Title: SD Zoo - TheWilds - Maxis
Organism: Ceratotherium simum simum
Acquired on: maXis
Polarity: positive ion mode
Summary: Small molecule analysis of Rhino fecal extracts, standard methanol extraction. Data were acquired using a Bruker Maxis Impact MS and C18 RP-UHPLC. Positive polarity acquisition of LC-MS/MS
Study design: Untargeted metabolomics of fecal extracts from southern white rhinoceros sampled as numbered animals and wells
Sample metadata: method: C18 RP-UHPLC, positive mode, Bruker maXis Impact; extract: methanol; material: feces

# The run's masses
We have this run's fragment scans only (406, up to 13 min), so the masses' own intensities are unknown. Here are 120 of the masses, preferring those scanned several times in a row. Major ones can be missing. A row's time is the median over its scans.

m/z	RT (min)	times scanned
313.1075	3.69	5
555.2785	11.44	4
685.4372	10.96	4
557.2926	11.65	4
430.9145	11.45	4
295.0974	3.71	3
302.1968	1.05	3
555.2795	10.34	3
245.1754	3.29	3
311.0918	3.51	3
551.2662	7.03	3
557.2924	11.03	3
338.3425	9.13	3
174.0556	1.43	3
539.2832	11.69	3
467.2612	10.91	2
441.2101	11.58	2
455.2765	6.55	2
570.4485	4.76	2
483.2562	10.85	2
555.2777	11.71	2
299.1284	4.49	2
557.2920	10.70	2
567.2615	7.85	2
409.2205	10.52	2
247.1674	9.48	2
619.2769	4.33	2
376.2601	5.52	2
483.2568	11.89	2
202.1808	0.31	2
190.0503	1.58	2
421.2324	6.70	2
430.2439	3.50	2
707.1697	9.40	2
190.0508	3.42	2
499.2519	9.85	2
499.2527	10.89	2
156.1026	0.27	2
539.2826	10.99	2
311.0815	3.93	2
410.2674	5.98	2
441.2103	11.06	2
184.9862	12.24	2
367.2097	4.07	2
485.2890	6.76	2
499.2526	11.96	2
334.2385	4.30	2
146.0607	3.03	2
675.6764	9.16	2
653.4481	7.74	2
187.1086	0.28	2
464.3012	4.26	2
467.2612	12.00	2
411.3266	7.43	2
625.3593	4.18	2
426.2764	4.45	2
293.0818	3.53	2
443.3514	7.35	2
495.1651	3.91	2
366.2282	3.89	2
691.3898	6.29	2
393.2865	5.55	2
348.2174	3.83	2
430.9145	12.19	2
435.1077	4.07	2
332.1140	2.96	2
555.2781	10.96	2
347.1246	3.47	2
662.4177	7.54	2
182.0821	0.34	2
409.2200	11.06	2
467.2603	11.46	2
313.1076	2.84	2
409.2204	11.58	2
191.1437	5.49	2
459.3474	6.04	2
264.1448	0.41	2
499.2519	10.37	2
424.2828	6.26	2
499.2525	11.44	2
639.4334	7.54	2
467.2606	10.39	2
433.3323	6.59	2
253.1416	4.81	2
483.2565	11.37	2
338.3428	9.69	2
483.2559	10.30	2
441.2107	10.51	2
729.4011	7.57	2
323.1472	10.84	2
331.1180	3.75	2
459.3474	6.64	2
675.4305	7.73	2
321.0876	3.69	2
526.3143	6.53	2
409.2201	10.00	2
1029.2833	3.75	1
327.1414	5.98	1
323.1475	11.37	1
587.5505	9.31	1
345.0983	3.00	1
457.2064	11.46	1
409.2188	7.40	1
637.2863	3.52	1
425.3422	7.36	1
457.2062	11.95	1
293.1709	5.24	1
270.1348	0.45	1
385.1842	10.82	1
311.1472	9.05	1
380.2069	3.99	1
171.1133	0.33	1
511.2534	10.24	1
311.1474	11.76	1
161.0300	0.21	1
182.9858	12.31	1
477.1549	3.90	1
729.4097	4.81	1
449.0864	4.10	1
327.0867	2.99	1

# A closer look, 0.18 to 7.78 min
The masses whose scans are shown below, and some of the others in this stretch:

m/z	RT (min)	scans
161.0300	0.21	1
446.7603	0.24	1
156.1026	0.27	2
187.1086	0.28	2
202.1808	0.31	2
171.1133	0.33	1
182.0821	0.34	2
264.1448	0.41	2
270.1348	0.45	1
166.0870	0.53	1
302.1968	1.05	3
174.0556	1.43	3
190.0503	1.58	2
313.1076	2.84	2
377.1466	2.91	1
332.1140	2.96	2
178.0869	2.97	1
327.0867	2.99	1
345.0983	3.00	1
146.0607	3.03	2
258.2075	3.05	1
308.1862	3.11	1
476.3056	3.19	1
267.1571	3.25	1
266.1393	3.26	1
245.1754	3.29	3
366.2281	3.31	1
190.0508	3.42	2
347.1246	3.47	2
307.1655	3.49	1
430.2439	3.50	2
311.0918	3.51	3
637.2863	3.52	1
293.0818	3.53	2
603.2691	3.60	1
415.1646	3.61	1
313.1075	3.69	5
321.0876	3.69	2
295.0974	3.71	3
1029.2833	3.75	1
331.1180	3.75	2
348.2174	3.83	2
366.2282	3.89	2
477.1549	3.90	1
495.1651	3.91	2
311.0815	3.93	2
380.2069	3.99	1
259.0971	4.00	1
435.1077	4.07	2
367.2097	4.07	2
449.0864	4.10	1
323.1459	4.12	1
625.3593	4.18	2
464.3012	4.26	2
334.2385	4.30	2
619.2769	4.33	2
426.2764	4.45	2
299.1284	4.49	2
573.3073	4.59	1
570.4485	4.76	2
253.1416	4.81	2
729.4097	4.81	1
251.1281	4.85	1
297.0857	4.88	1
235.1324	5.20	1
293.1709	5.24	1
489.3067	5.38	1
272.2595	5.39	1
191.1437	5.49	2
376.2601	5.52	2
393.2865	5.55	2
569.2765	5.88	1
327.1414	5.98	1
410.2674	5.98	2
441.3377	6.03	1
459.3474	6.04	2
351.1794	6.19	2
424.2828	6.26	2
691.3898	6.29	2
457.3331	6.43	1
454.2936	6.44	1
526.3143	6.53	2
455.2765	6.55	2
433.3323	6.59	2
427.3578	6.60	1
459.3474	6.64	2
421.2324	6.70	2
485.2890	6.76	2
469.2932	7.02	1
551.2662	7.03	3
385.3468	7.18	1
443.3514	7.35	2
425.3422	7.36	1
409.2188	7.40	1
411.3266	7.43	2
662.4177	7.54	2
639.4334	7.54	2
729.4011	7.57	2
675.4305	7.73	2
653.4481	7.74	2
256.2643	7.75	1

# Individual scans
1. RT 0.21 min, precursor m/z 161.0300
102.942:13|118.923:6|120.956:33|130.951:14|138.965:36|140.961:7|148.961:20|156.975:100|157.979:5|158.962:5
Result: Reads as inorganic or metal-containing ion.

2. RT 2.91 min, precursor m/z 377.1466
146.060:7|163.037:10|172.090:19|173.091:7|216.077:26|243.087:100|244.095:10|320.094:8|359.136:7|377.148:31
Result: Level 3: C17H20N4O6 | [M+H]+ | Riboflavin or isomer | Cc1cc2nc3c(=O)[nH]c(=O)nc-3n(CC(O)C(O)C(O)CO)c2cc1C. (Organoheterocyclic compounds > Pteridines and derivatives).
Assigned peaks:
- m/z 377.148 C17H21N4O6+ precursor
- m/z 244.095 C9H14N3O5+
- m/z 216.077 C11H10N3O2+

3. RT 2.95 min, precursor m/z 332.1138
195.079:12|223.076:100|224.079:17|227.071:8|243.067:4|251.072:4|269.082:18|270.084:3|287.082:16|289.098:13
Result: Composition C17H18NO6+; not identified further.
Assigned peaks:
- m/z 269.082 C16H13O4+ (CH5NO2 lost)
- m/z 243.067 C14H11O4+ (C3H7NO2 lost)
- m/z 227.071 C14H11O3+
- m/z 223.076 C15H11O2+

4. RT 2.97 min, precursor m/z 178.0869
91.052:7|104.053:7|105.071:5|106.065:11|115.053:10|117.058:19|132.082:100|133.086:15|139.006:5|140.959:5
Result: Likely formula C10H11NO2 ([M+H]+, ion C10H12NO2+).
Assigned peaks:
- m/z 132.082 C9H10N+ (CH2O2 lost)
- m/z 106.065 C7H8N+ (C3H4O2 lost)
- m/z 105.071 C8H9+ (C2H3NO2 lost)
Structure candidates for C10H11NO2 [M+H]+, most likely first:
- 1,2,3,4-tetrahydroquinoline-2-carboxylic acid, O=C(O)C1CCc2ccccc2N1 (44%)
- 1,2,3,4-tetrahydroquinolin-2-yl formate, O=COC1CCc2ccccc2N1 (4%)
- none of these (52%)

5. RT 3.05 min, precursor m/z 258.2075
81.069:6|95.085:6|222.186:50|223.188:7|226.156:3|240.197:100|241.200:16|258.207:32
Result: Likely formula C14H27NO3 ([M+H]+, ion C14H28NO3+).
Assigned peaks:
- m/z 258.207 C14H28NO3+ precursor
- m/z 240.197 C14H26NO2+ (H2O lost)
- m/z 222.186 C14H24NO+ (2 H2O lost)
- m/z 95.085 C7H11+
- m/z 81.069 C6H9+
Structure candidates for C14H27NO3 [M+H]+, most likely first:
- CC1NC(CCCCCCCC(=O)O)CCC1O (21%)
- none of these (79%)

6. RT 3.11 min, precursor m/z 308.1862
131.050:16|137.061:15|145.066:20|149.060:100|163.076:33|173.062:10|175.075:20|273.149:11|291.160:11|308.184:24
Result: Composition C17H26NO4+; not identified further.
Assigned peaks:
- m/z 308.184 C17H26NO4+ precursor
- m/z 291.160 C17H23O4+ (NH3 lost)
- m/z 273.149 C17H21O3+ (H2O + NH3 lost)
- m/z 175.075 C11H11O2+
- m/z 163.076 C10H11O2+
- m/z 149.060 C9H9O2+
- m/z 145.066 C10H9O+
- m/z 137.061 C8H9O2+
- m/z 131.050 C9H7O+

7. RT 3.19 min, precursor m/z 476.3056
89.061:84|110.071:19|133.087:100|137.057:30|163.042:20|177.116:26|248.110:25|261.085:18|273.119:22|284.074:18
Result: Best ion formula, uncertain: C20H46NO11+.
Assigned peaks:
- m/z 273.119 C9H21O9+
- m/z 133.087 C6H13O3+
- m/z 89.061 C4H9O2+

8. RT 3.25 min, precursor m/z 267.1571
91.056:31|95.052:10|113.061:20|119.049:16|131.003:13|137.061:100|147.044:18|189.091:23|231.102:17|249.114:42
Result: Best ion formula, uncertain: C13H24NaO4+.
Assigned peaks:
- m/z 137.061 C8H9O2+
- m/z 113.061 C6H9O2+
- m/z 91.056 C7H7+

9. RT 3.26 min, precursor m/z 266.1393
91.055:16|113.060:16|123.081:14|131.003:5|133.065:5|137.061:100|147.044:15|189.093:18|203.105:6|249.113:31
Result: Composition C14H20NO4+; not identified further.
Assigned peaks:
- m/z 249.113 C14H17O4+ (NH3 lost)
- m/z 189.093 C12H13O2+ (C2H7NO2 lost)
- m/z 147.044 C9H7O2+
- m/z 137.061 C8H9O2+
- m/z 133.065 C9H9O+
- m/z 123.081 C8H11O+
- m/z 113.060 C6H9O2+
- m/z 91.055 C7H7+

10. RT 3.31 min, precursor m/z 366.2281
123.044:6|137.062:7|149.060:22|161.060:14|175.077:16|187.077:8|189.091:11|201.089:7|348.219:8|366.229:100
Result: Composition C20H32NO5+; not identified further.
Assigned peaks:
- m/z 366.229 C20H32NO5+ precursor
- m/z 348.219 C20H30NO4+ (H2O lost)
- m/z 189.091 C12H13O2+
- m/z 187.077 C12H11O2+
- m/z 175.077 C11H11O2+
- m/z 161.060 C10H9O2+
- m/z 149.060 C9H9O2+
- m/z 137.062 C8H9O2+

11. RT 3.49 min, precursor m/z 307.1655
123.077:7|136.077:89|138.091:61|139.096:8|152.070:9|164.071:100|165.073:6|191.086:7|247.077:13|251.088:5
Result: Composition C16H23N2O4+; not identified further.
Assigned peaks:
- m/z 191.086 C15H11+
- m/z 164.071 C9H10NO2+
- m/z 152.070 C8H10NO2+
- m/z 138.091 C8H12NO+
- m/z 136.077 C8H10NO+
- m/z 123.077 C3H11N2O3+

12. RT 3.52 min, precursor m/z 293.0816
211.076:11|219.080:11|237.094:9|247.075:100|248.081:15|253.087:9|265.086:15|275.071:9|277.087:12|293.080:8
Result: Composition C18H13O4+; not identified further.
Assigned peaks:
- m/z 293.080 C18H13O4+ precursor
- m/z 275.071 C18H11O3+ (H2O lost)
- m/z 265.086 C17H13O3+ (CO lost)
- m/z 247.075 C17H11O2+ (CH2O2 lost)
- m/z 237.094 C16H13O2+ (C2O2 lost)
- m/z 219.080 C16H11O+ (C2H2O3 lost)
- m/z 211.076 C14H11O2+ (C4H2O2 lost)

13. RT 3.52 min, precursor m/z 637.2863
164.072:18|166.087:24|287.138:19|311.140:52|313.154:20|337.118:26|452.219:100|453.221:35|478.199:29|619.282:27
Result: Likely formula C33H40N4O9 ([M+H]+, ion C33H41N4O9+).
Assigned peaks:
- m/z 619.282 C33H39N4O8+ (H2O lost)
- m/z 478.199 C26H28N3O6+
- m/z 452.219 C25H30N3O5+
- m/z 166.087 C9H12NO2+
- m/z 164.072 C9H10NO2+
Structure candidates for C33H40N4O9 [M+H]+, most likely first:
- CC1=C(CCC(=O)O)C(=Cc2[nH]c(CC3NC(=O)C(C(O)CO)=C3C)c(C)c2CCC(=O)O)N=C1C=C1NC(=O)C(C)=C1CCO (in silico) (6%)
- Cc1c(C=O)[nH]c(Cc2[nH]c3c(c2C)C(=O)C(C(=O)O)C3c2[nH]c(CC3NC(=O)C(CO)C3C)c(C)c2CCC(=O)O)c1CCO (in silico) (4%)
- none of these (90%)

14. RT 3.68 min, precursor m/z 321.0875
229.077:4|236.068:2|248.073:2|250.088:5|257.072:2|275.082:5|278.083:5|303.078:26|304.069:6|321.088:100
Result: Likely formula C18H12N2O4 ([M+H]+, ion C18H13N2O4+).
Assigned peaks:
- m/z 321.088 C18H13N2O4+ precursor
- m/z 303.078 C18H11N2O3+ (H2O lost)
- m/z 278.083 C17H12NO3+ (HNCO lost)
- m/z 275.082 C17H11N2O2+ (CH2O2 lost)
- m/z 257.072 C17H9N2O+ (CH2O2 + H2O lost)
- m/z 250.088 C16H12NO2+ (C2HNO2 lost)
- m/z 248.073 C16H10NO2+ (C2H3NO2 lost)
- m/z 229.077 C16H9N2+ (C2H4O4 lost)

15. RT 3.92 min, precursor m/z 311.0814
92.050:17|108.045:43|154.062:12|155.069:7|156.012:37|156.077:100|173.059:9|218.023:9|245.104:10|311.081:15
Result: Composition C12H15N4O4S+; not identified further. Likely class: Benzene and substituted derivatives.
Assigned peaks:
- m/z 311.081 C12H15N4O4S+ precursor
- m/z 245.104 C12H13N4O2+ (H2O2S lost)
- m/z 218.023 C6H8N3O4S+ (C6H7N lost)
- m/z 156.077 C6H10N3O2+
- m/z 156.012 C6H6NO2S+
- m/z 154.062 C6H8N3O2+
- m/z 108.045 C6H6NO+
- m/z 92.050 C6H6N+

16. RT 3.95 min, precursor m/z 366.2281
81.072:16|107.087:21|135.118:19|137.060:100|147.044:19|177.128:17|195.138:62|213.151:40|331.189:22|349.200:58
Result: Likely formula C20H28O5 ([M+NH4]+, ion C20H32NO5+).
Assigned peaks:
- m/z 349.200 C20H29O5+ (NH3 lost)
- m/z 213.151 C12H21O3+
- m/z 195.138 C12H19O2+
- m/z 177.128 C12H17O+
- m/z 147.044 C9H7O2+
- m/z 137.060 C8H9O2+
- m/z 135.118 C10H15+
- m/z 107.087 C8H11+
- m/z 81.072 C6H9+

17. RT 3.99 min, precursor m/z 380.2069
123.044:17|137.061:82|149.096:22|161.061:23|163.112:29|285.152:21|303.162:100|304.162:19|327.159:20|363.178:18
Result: Candidate ion formulas, none certain: C20H30NO6+ 0.77. Top candidate: [M+NH4]+ of C20H26O6. Assuming C20H30NO6+: peaks explained: 327.159 C20H23O4+, 303.162 C18H23O4+, 285.152 C18H21O3+, 163.112 C11H15O+, 161.061 C10H9O2+, 149.096 C10H13O+, 137.061 C8H9O2+.

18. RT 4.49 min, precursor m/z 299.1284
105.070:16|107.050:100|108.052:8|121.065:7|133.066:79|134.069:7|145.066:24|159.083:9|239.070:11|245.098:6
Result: Level 3: C18H18O4 | [M+H]+ | Enterolactone or isomer | O=C1OCC(Cc2cccc(O)c2)C1Cc1cccc(O)c1. Class: Lignans, neolignans and related compounds / Furanoid lignans.
Assigned peaks:
- m/z 245.098 C18H13O+ (3 H2O lost)
- m/z 159.083 C11H11O+
- m/z 145.066 C10H9O+
- m/z 133.066 C9H9O+
- m/z 121.065 C8H9O+
- m/z 107.050 C7H7O+
- m/z 105.070 C8H9+

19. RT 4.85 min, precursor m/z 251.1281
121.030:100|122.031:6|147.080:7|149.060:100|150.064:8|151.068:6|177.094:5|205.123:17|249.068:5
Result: Likely formula C14H18O4 ([M+H]+, ion C14H19O4+). Likely class: Organooxygen compounds.
Assigned peaks:
- m/z 205.123 C13H17O2+ (CH2O2 lost)
- m/z 149.060 C9H9O2+
- m/z 147.080 C10H11O+
- m/z 121.030 C7H5O2+

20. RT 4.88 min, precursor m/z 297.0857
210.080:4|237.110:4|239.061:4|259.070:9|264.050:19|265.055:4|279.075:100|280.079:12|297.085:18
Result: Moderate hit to Flunixin, O=C(O)c1cccnc1Nc1cccc(C(F)(F)F)c1C; C14H11F3N2O2 as [M+H]+. The formula is firmer than the structure. (Benzene and substituted derivatives).
Assigned peaks:
- m/z 297.085 C14H12F3N2O2+ precursor
- m/z 279.075 C14H10F3N2O+ (H2O lost)

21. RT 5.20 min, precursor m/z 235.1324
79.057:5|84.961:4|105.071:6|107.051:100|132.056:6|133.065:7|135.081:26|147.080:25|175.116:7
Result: Composition C14H19O3+; not identified further.
Assigned peaks:
- m/z 147.080 C10H11O+ (C4H8O2 lost)
- m/z 135.081 C9H11O+
- m/z 133.065 C9H9O+
- m/z 107.051 C7H7O+
- m/z 105.071 C8H9+

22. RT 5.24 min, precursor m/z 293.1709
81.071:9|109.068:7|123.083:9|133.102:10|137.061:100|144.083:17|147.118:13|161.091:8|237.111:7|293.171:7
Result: Small ions: 123.083 C8H11O+, 81.071 C6H9+. Candidate ion formulas, none certain: C12H25N2O6+ 0.39.

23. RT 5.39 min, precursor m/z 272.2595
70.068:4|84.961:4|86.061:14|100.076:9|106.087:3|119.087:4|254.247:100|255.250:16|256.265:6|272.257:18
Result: Likely formula C16H33NO2 ([M+H]+, ion C16H34NO2+).
Assigned peaks:
- m/z 254.247 C16H32NO+ (H2O lost)
- m/z 119.087 C9H11+
- m/z 100.076 C5H10NO+
- m/z 86.061 C4H8NO+
Structure candidates for C16H33NO2 [M+H]+, most likely first:
- CCCCCCCCCCCCN1CCOC(O)C1 (in silico) (11%)
- none of these (89%)

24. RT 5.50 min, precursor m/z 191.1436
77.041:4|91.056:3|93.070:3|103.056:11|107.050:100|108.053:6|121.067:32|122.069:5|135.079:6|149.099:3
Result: Composition C13H19O+; not identified further.
Assigned peaks:
- m/z 121.067 C8H9O+ (C5H10 lost)
- m/z 107.050 C7H7O+ (C6H12 lost)
- m/z 103.056 C8H7+ (C5H12O lost)
- m/z 77.041 C6H5+

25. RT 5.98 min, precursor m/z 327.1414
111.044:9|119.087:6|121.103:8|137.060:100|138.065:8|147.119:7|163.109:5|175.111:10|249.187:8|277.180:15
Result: Small ions: 121.103 C9H13+, 119.087 C9H11+. Candidate ion formulas, none certain: C14H24NaO7+ 0.11.

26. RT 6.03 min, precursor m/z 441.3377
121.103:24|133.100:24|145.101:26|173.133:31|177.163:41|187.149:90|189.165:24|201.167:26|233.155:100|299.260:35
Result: Composition C29H45O3+; not identified further.
Assigned peaks:
- m/z 299.260 C18H35O3+
- m/z 233.155 C15H21O2+
- m/z 201.167 C15H21+
- m/z 189.165 C14H21+
- m/z 187.149 C14H19+
- m/z 173.133 C13H17+
- m/z 145.101 C11H13+
- m/z 121.103 C9H13+

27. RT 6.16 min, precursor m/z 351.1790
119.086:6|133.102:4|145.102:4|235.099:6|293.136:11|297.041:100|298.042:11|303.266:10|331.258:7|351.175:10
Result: Best ion formula, uncertain: C17H28NaO6+. This spectrum alone may not be enough to confirm it. Some main peaks are unassigned, so the spectrum may be mixed.

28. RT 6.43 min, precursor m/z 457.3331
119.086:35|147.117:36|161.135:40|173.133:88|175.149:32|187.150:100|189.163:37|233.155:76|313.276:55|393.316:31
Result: Likely formula C29H44O4 ([M+H]+, ion C29H45O4+).
Assigned peaks:
- m/z 393.316 C28H41O+ (CH2O2 + H2O lost)
- m/z 313.276 C19H37O3+
- m/z 233.155 C15H21O2+
- m/z 189.163 C14H21+
- m/z 187.150 C14H19+
- m/z 175.149 C13H19+
- m/z 173.133 C13H17+
- m/z 161.135 C12H17+
- m/z 147.117 C11H15+
- m/z 119.086 C9H11+
Structure candidates for C29H44O4 [M+H]+, most likely first:
- 30-Norhederagenin, C=C1CCC2(C(=O)O)CCC3(C)C(=CCC4C5(C)CCC(O)C(C)(CO)C5CCC43C)C2C1 (19%)
- CC1CCCC2(C(=O)O)CCC3(C)C(=CCC4C5(C)CC(O)C(=O)C(C)(C)C5CCC43C)C12 (4%)
- none of these (77%)

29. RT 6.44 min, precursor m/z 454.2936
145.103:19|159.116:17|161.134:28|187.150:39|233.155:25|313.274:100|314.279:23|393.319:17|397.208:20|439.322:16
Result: lysophosphatidylethanolamine; LPE 16:0; C21H44NO7P; [M+H]+.
Assigned peaks:
- m/z 313.274 C19H37O3+
- m/z 233.155 C15H21O2+
- m/z 187.150 C14H19+
- m/z 161.134 C12H17+
- m/z 159.116 C12H15+
- m/z 145.103 C11H13+

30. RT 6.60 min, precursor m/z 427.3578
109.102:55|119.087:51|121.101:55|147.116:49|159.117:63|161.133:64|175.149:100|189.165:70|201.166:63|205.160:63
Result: Composition C29H47O2+; not identified further.
Assigned peaks:
- m/z 205.160 C14H21O+
- m/z 201.166 C15H21+
- m/z 189.165 C14H21+
- m/z 175.149 C13H19+
- m/z 161.133 C12H17+
- m/z 159.117 C12H15+
- m/z 121.101 C9H13+
- m/z 119.087 C9H11+
- m/z 109.102 C8H13+

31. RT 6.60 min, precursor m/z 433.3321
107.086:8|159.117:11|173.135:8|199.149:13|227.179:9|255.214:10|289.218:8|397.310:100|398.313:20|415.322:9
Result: Composition C27H45O4+; not identified further. Likely class: Steroids and steroid derivatives.
Assigned peaks:
- m/z 415.322 C27H43O3+ (H2O lost)
- m/z 397.310 C27H41O2+ (2 H2O lost)
- m/z 289.218 C19H29O2+
- m/z 255.214 C19H27+
- m/z 227.179 C17H23+
- m/z 199.149 C15H19+
- m/z 173.135 C13H17+
- m/z 159.117 C12H15+
- m/z 107.086 C8H11+

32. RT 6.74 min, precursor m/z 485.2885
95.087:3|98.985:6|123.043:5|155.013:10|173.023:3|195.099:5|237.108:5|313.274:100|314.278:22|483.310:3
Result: [M+H]+ of C22H45O9P. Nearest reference: LPG 16:0; the fit is partial. (lysophosphatidylglycerol).
Assigned peaks:
- m/z 313.274 C19H37O3+

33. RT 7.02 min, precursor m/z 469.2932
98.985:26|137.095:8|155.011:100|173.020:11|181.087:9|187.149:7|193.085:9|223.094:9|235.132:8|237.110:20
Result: A weak lead: LPG O-16:1, C22H45O8P, [M+H]+.
Assigned peaks:
- m/z 193.085 C11H13O3+
- m/z 187.149 C14H19+
- m/z 181.087 C10H13O3+
- m/z 173.020 C3H10O6P+
- m/z 155.011 C3H8O5P+
- m/z 98.985 H4O4P+

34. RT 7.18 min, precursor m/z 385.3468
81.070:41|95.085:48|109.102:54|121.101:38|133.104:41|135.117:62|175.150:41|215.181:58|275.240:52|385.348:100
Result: Composition C27H45O+; not identified further. Likely class: Steroids and steroid derivatives.
Assigned peaks:
- m/z 385.348 C27H45O+ precursor
- m/z 275.240 C19H31O+
- m/z 215.181 C16H23+
- m/z 175.150 C13H19+
- m/z 135.117 C10H15+
- m/z 121.101 C9H13+
- m/z 109.102 C8H13+
- m/z 95.085 C7H11+
- m/z 81.070 C6H9+

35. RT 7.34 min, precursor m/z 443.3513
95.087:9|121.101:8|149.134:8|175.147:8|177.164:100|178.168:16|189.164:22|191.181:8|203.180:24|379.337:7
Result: Likely formula C29H46O3 ([M+H]+, ion C29H47O3+). Likely class: Prenol lipids.
Assigned peaks:
- m/z 379.337 C28H43+ (CH2O2 + H2O lost)
- m/z 203.180 C15H23+
- m/z 191.181 C14H23+
- m/z 189.164 C14H21+
- m/z 177.164 C13H21+
- m/z 149.134 C11H17+
- m/z 121.101 C9H13+
- m/z 95.087 C7H11+

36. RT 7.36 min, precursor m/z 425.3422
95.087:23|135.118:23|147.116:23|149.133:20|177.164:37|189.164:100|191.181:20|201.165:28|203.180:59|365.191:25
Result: Appears at about the same time as scan 35, and the two masses fit one molecule, C29H46O3, as [M+H]+ there and [M+H-H2O]+ here. So this ion is probably C29H45O2+.
Assigned peaks:
- m/z 203.180 C15H23+
- m/z 201.165 C15H21+
- m/z 191.181 C14H23+
- m/z 189.164 C14H21+
- m/z 177.164 C13H21+
- m/z 149.133 C11H17+
- m/z 147.116 C11H15+
- m/z 135.118 C10H15+
- m/z 95.087 C7H11+

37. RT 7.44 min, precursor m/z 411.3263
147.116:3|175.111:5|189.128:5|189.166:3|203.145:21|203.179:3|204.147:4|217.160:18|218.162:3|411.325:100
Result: Composition C28H43O2+; not identified further.
Assigned peaks:
- m/z 411.325 C28H43O2+ precursor
- m/z 217.160 C15H21O+
- m/z 203.179 C15H23+
- m/z 203.145 C14H19O+
- m/z 189.166 C14H21+
- m/z 189.128 C13H17O+
- m/z 175.111 C12H15O+
- m/z 147.116 C11H15+

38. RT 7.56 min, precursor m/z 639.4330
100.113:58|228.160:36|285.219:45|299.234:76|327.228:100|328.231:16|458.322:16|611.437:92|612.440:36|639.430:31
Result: Likely formula C33H58N4O8 ([M+H]+, ion C33H59N4O8+). Likely class: Peptidomimetics.
Assigned peaks:
- m/z 639.430 C33H59N4O8+ precursor
- m/z 611.437 C32H59N4O7+ (CO lost)
- m/z 458.322 C23H44N3O6+
- m/z 299.234 C16H31N2O3+
- m/z 285.219 C15H29N2O3+
- m/z 228.160 C12H22NO3+
- m/z 100.113 C6H14N+
Structure candidates for C33H58N4O8 [M+H]+, most likely first:
- Sporidesmolide-I, CC(C)CC1N=C(O)C(C(C)C)N=C(O)C(C(C)C)OC(=O)C(CC(C)C)N(C)C(=O)C(C(C)C)N=C(O)C(C(C)C)OC1=O (23%)
- CC(C)CC1NC(=O)C(C(C)C)NC(=O)CC(C)COC(=O)C(CC(C)C)N(C)C(=O)C(C(C)C)NC(=O)C(C(C)C)OC1=O (22%)
- none of these (55%)

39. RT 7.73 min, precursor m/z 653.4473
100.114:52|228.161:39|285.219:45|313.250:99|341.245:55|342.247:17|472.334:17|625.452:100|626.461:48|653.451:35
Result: Tentatively Sporidesmolide II, CCC(C)C1N=C(O)C(C(C)C)OC(=O)C(CC(C)C)N(C)C(=O)C(C(C)C)N=C(O)C(C(C)C)OC(=O)C(CC(C)C)N=C1O or a related isomer (C34H60N4O8, [M+H]+). Likely class: Peptidomimetics.
Assigned peaks:
- m/z 653.451 C34H61N4O8+ precursor
- m/z 625.452 C33H61N4O7+ (CO lost)
- m/z 313.250 C17H33N2O3+
- m/z 285.219 C15H29N2O3+
- m/z 228.161 C12H22NO3+
- m/z 100.114 C6H14N+
Structure candidates for C34H60N4O8 [M+H]+, most likely first:
- Sporidesmolide II, CCC(C)C1N=C(O)C(C(C)C)OC(=O)C(CC(C)C)N(C)C(=O)C(C(C)C)N=C(O)C(C(C)C)OC(=O)C(CC(C)C)N=C1O (41%)
- CC(C)CC1NC(=O)C(C(C)C)NC(=O)C(C(C)C)OC(=O)C(CC(C)C)N(C)C(=O)C(C(C)C)NC(=O)C(CC(C)C)OC1=O (10%)
- none of these (49%)

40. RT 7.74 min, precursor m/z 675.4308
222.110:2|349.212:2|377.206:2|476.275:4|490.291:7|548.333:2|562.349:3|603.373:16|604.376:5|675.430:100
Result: Elutes with scan 39, and the two masses fit one molecule, C34H60N4O8, as [M+H]+ there and [M+Na]+ here. So this ion is probably C34H60N4NaO8+.
Structure candidates for C34H60N4O8 [M+Na]+, most likely first:
- CC(C)CC1NC(=O)C(C(C)C)NC(=O)C(C(C)C)OC(=O)C(CC(C)C)N(C)C(=O)C(C(C)C)NC(=O)C(CC(C)C)OC1=O (6%)
- Sporidesmolide II, CCC(C)C1N=C(O)C(C(C)C)OC(=O)C(CC(C)C)N(C)C(=O)C(C(C)C)N=C(O)C(C(C)C)OC(=O)C(CC(C)C)N=C1O (5%)
- CC(C)CC1C(=O)OC(C(C)C)C(=O)NC(C(C)C)C(=O)N(C)C(CC(C)C)C(=O)OC(C(C)C)C(=O)NC(C(C)C)C(=O)N1C (in silico) (4%)
- CCC(C)C1C(=O)OC(C(C)C)C(=O)NC(C(C)C)C(=O)N(C)C(CC(C)C)C(=O)OC(C(C)C)C(=O)NC(C(C)C)C(=O)N1C (in silico) (3%)
- none of these (82%)

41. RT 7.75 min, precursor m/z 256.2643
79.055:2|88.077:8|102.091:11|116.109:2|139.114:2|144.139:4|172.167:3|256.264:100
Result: Likely formula C16H33NO ([M+H]+, ion C16H34NO+). Likely class: Fatty Acyls.
Assigned peaks:
- m/z 256.264 C16H34NO+ precursor
- m/z 144.139 C8H18NO+
- m/z 139.114 C9H15O+
- m/z 116.109 C6H14NO+
- m/z 102.091 C5H12NO+
- m/z 88.077 C4H10NO+
- m/z 79.055 C6H7+
Structure candidates for C16H33NO [M+H]+, most likely first:
- Palmitamide, CCCCCCCCCCCCCCCC(N)=O (18%)
- N-octyloctanamide, CCCCCCCCNC(=O)CCCCCCC (5%)
- none of these (77%)

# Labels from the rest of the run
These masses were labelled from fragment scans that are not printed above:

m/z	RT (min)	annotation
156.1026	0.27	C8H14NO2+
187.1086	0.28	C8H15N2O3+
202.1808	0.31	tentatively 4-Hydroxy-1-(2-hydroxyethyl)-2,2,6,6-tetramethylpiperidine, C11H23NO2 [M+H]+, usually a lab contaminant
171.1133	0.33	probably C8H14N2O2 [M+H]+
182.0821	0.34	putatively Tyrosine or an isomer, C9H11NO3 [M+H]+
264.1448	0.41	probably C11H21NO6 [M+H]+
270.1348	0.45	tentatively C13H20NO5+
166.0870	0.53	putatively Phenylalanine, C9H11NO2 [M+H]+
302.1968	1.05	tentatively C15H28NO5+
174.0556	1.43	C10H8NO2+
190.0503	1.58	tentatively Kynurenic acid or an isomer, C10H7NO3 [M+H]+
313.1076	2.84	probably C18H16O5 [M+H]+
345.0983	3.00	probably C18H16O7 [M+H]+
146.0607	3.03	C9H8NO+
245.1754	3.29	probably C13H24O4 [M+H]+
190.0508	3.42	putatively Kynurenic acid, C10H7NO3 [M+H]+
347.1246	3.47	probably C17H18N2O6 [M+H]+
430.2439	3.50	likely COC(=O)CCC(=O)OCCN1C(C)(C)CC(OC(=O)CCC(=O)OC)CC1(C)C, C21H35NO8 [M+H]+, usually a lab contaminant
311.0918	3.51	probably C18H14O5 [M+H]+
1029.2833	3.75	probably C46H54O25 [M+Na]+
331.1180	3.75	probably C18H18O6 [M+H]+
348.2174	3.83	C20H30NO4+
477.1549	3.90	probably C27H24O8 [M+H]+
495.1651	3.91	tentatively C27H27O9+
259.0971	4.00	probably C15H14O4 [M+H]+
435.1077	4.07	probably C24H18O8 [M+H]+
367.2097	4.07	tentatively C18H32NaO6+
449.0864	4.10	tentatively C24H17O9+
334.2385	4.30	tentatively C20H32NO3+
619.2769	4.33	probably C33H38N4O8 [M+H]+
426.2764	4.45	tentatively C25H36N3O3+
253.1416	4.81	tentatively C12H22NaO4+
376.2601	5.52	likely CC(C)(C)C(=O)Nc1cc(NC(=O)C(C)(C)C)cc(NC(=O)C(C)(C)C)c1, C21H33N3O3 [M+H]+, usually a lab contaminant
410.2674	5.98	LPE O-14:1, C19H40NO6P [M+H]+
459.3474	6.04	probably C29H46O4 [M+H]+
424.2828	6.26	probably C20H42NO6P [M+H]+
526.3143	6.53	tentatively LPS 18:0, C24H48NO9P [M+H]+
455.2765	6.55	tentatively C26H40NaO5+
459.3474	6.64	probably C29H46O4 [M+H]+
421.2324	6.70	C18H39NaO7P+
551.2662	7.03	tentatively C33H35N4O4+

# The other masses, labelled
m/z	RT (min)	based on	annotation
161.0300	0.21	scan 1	probably an inorganic or metal-containing ion
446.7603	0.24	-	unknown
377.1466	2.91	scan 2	tentatively Riboflavin or an isomer, C17H20N4O6 [M+H]+
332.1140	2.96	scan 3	C17H18NO6+
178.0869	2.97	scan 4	probably C10H11NO2 [M+H]+
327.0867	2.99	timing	probably [M+H-H2O]+ of the molecule that gives 345.0983 (C18H16O7)
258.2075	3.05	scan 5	probably C14H27NO3 [M+H]+
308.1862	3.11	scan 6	C17H26NO4+
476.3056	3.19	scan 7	tentatively C20H46NO11+
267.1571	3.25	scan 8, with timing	probably [M+Na]+ of the molecule that gives 245.1754 (C13H24O4)
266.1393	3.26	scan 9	C14H20NO4+
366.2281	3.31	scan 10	C20H32NO5+
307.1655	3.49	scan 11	C16H23N2O4+
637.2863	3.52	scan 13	probably C33H40N4O9 [M+H]+
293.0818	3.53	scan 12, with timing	probably [M+H-H2O]+ of the molecule that gives 311.0918 (C18H14O5)
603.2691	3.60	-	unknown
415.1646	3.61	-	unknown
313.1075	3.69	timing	probably [M+H-H2O]+ of the molecule that gives 331.1180 (C18H18O6)
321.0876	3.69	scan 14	probably C18H12N2O4 [M+H]+
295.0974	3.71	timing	probably [M+H-2H2O]+ of the molecule that gives 331.1180 (C18H18O6)
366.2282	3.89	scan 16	probably C20H28O5 [M+NH4]+
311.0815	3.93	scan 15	C12H15N4O4S+
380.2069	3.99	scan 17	unknown
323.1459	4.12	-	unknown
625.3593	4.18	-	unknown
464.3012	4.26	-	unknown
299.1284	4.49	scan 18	tentatively Enterolactone or an isomer, C18H18O4 [M+H]+
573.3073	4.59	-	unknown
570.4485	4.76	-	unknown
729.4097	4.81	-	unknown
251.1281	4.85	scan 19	probably C14H18O4 [M+H]+
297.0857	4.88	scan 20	tentatively Flunixin or an isomer, C14H11F3N2O2 [M+H]+
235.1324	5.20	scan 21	C14H19O3+
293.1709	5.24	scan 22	unknown
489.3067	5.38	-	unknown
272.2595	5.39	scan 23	probably C16H33NO2 [M+H]+
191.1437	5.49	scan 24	C13H19O+
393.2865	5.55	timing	probably [M+NH4]+ of the molecule that gives 376.2601 (C21H33N3O3), usually a lab contaminant
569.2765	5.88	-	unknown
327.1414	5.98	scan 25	unknown
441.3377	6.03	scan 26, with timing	probably [M+H-H2O]+ of the molecule that gives 459.3474 (C29H46O4)
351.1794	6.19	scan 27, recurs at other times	tentatively C17H28NaO6+ (the spectrum may be mixed) (perhaps background, or a peak's tail)
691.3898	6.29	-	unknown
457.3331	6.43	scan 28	probably C29H44O4 [M+H]+
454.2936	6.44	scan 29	LPE 16:0, C21H44NO7P [M+H]+
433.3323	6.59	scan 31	C27H45O4+
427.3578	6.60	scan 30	C29H47O2+
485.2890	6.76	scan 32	tentatively LPG 16:0 or an isomer, C22H45O9P [M+H]+
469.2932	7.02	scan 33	tentatively LPG O-16:1, C22H45O8P [M+H]+
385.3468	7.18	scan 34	C27H45O+
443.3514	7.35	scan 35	probably C29H46O3 [M+H]+
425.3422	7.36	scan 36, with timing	probably [M+H-H2O]+ of the molecule that gives 443.3514 (C29H46O3)
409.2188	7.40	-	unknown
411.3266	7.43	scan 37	C28H43O2+
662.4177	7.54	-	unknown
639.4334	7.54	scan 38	probably C33H58N4O8 [M+H]+
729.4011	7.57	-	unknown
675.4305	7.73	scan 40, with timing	probably [M+Na]+ of the molecule that gives 653.4481 (tentatively Sporidesmolide II or an isomer)
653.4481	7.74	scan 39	tentatively Sporidesmolide II or an isomer, C34H60N4O8 [M+H]+
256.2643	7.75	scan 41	probably C16H33NO [M+H]+

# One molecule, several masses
- At 3.00 min, 2 masses probably come from one molecule, C18H16O7: 345.0983 [M+H]+ and 327.0867 [M+H-H2O]+.
- At 3.29 min, 2 masses probably come from one molecule, C13H24O4: 245.1754 [M+H]+ and 267.1571 [M+Na]+.
- At 3.51 min, 2 masses probably come from one molecule, C18H14O5: 311.0918 [M+H]+ and 293.0818 [M+H-H2O]+.
- At 3.75 min, 3 masses probably come from one molecule, C18H18O6: 331.1180 [M+H]+, 313.1075 [M+H-H2O]+ and 295.0974 [M+H-2H2O]+.
- At 5.52 min, 2 masses probably come from one molecule, likely CC(C)(C)C(=O)Nc1cc(NC(=O)C(C)(C)C)cc(NC(=O)C(C)(C)C)c1 (C21H33N3O3), usually a lab contaminant: 376.2601 [M+H]+ and 393.2865 [M+NH4]+.
- At 6.04 min, 2 masses probably come from one molecule, C29H46O4: 459.3474 [M+H]+ and 441.3377 [M+H-H2O]+.
- At 7.35 min, 2 masses probably come from one molecule, C29H46O3: 443.3514 [M+H]+ and 425.3422 [M+H-H2O]+.
- At 7.74 min, 2 masses probably come from one molecule, tentatively Sporidesmolide II or an isomer (C34H60N4O8): 653.4481 [M+H]+ and 675.4305 [M+Na]+.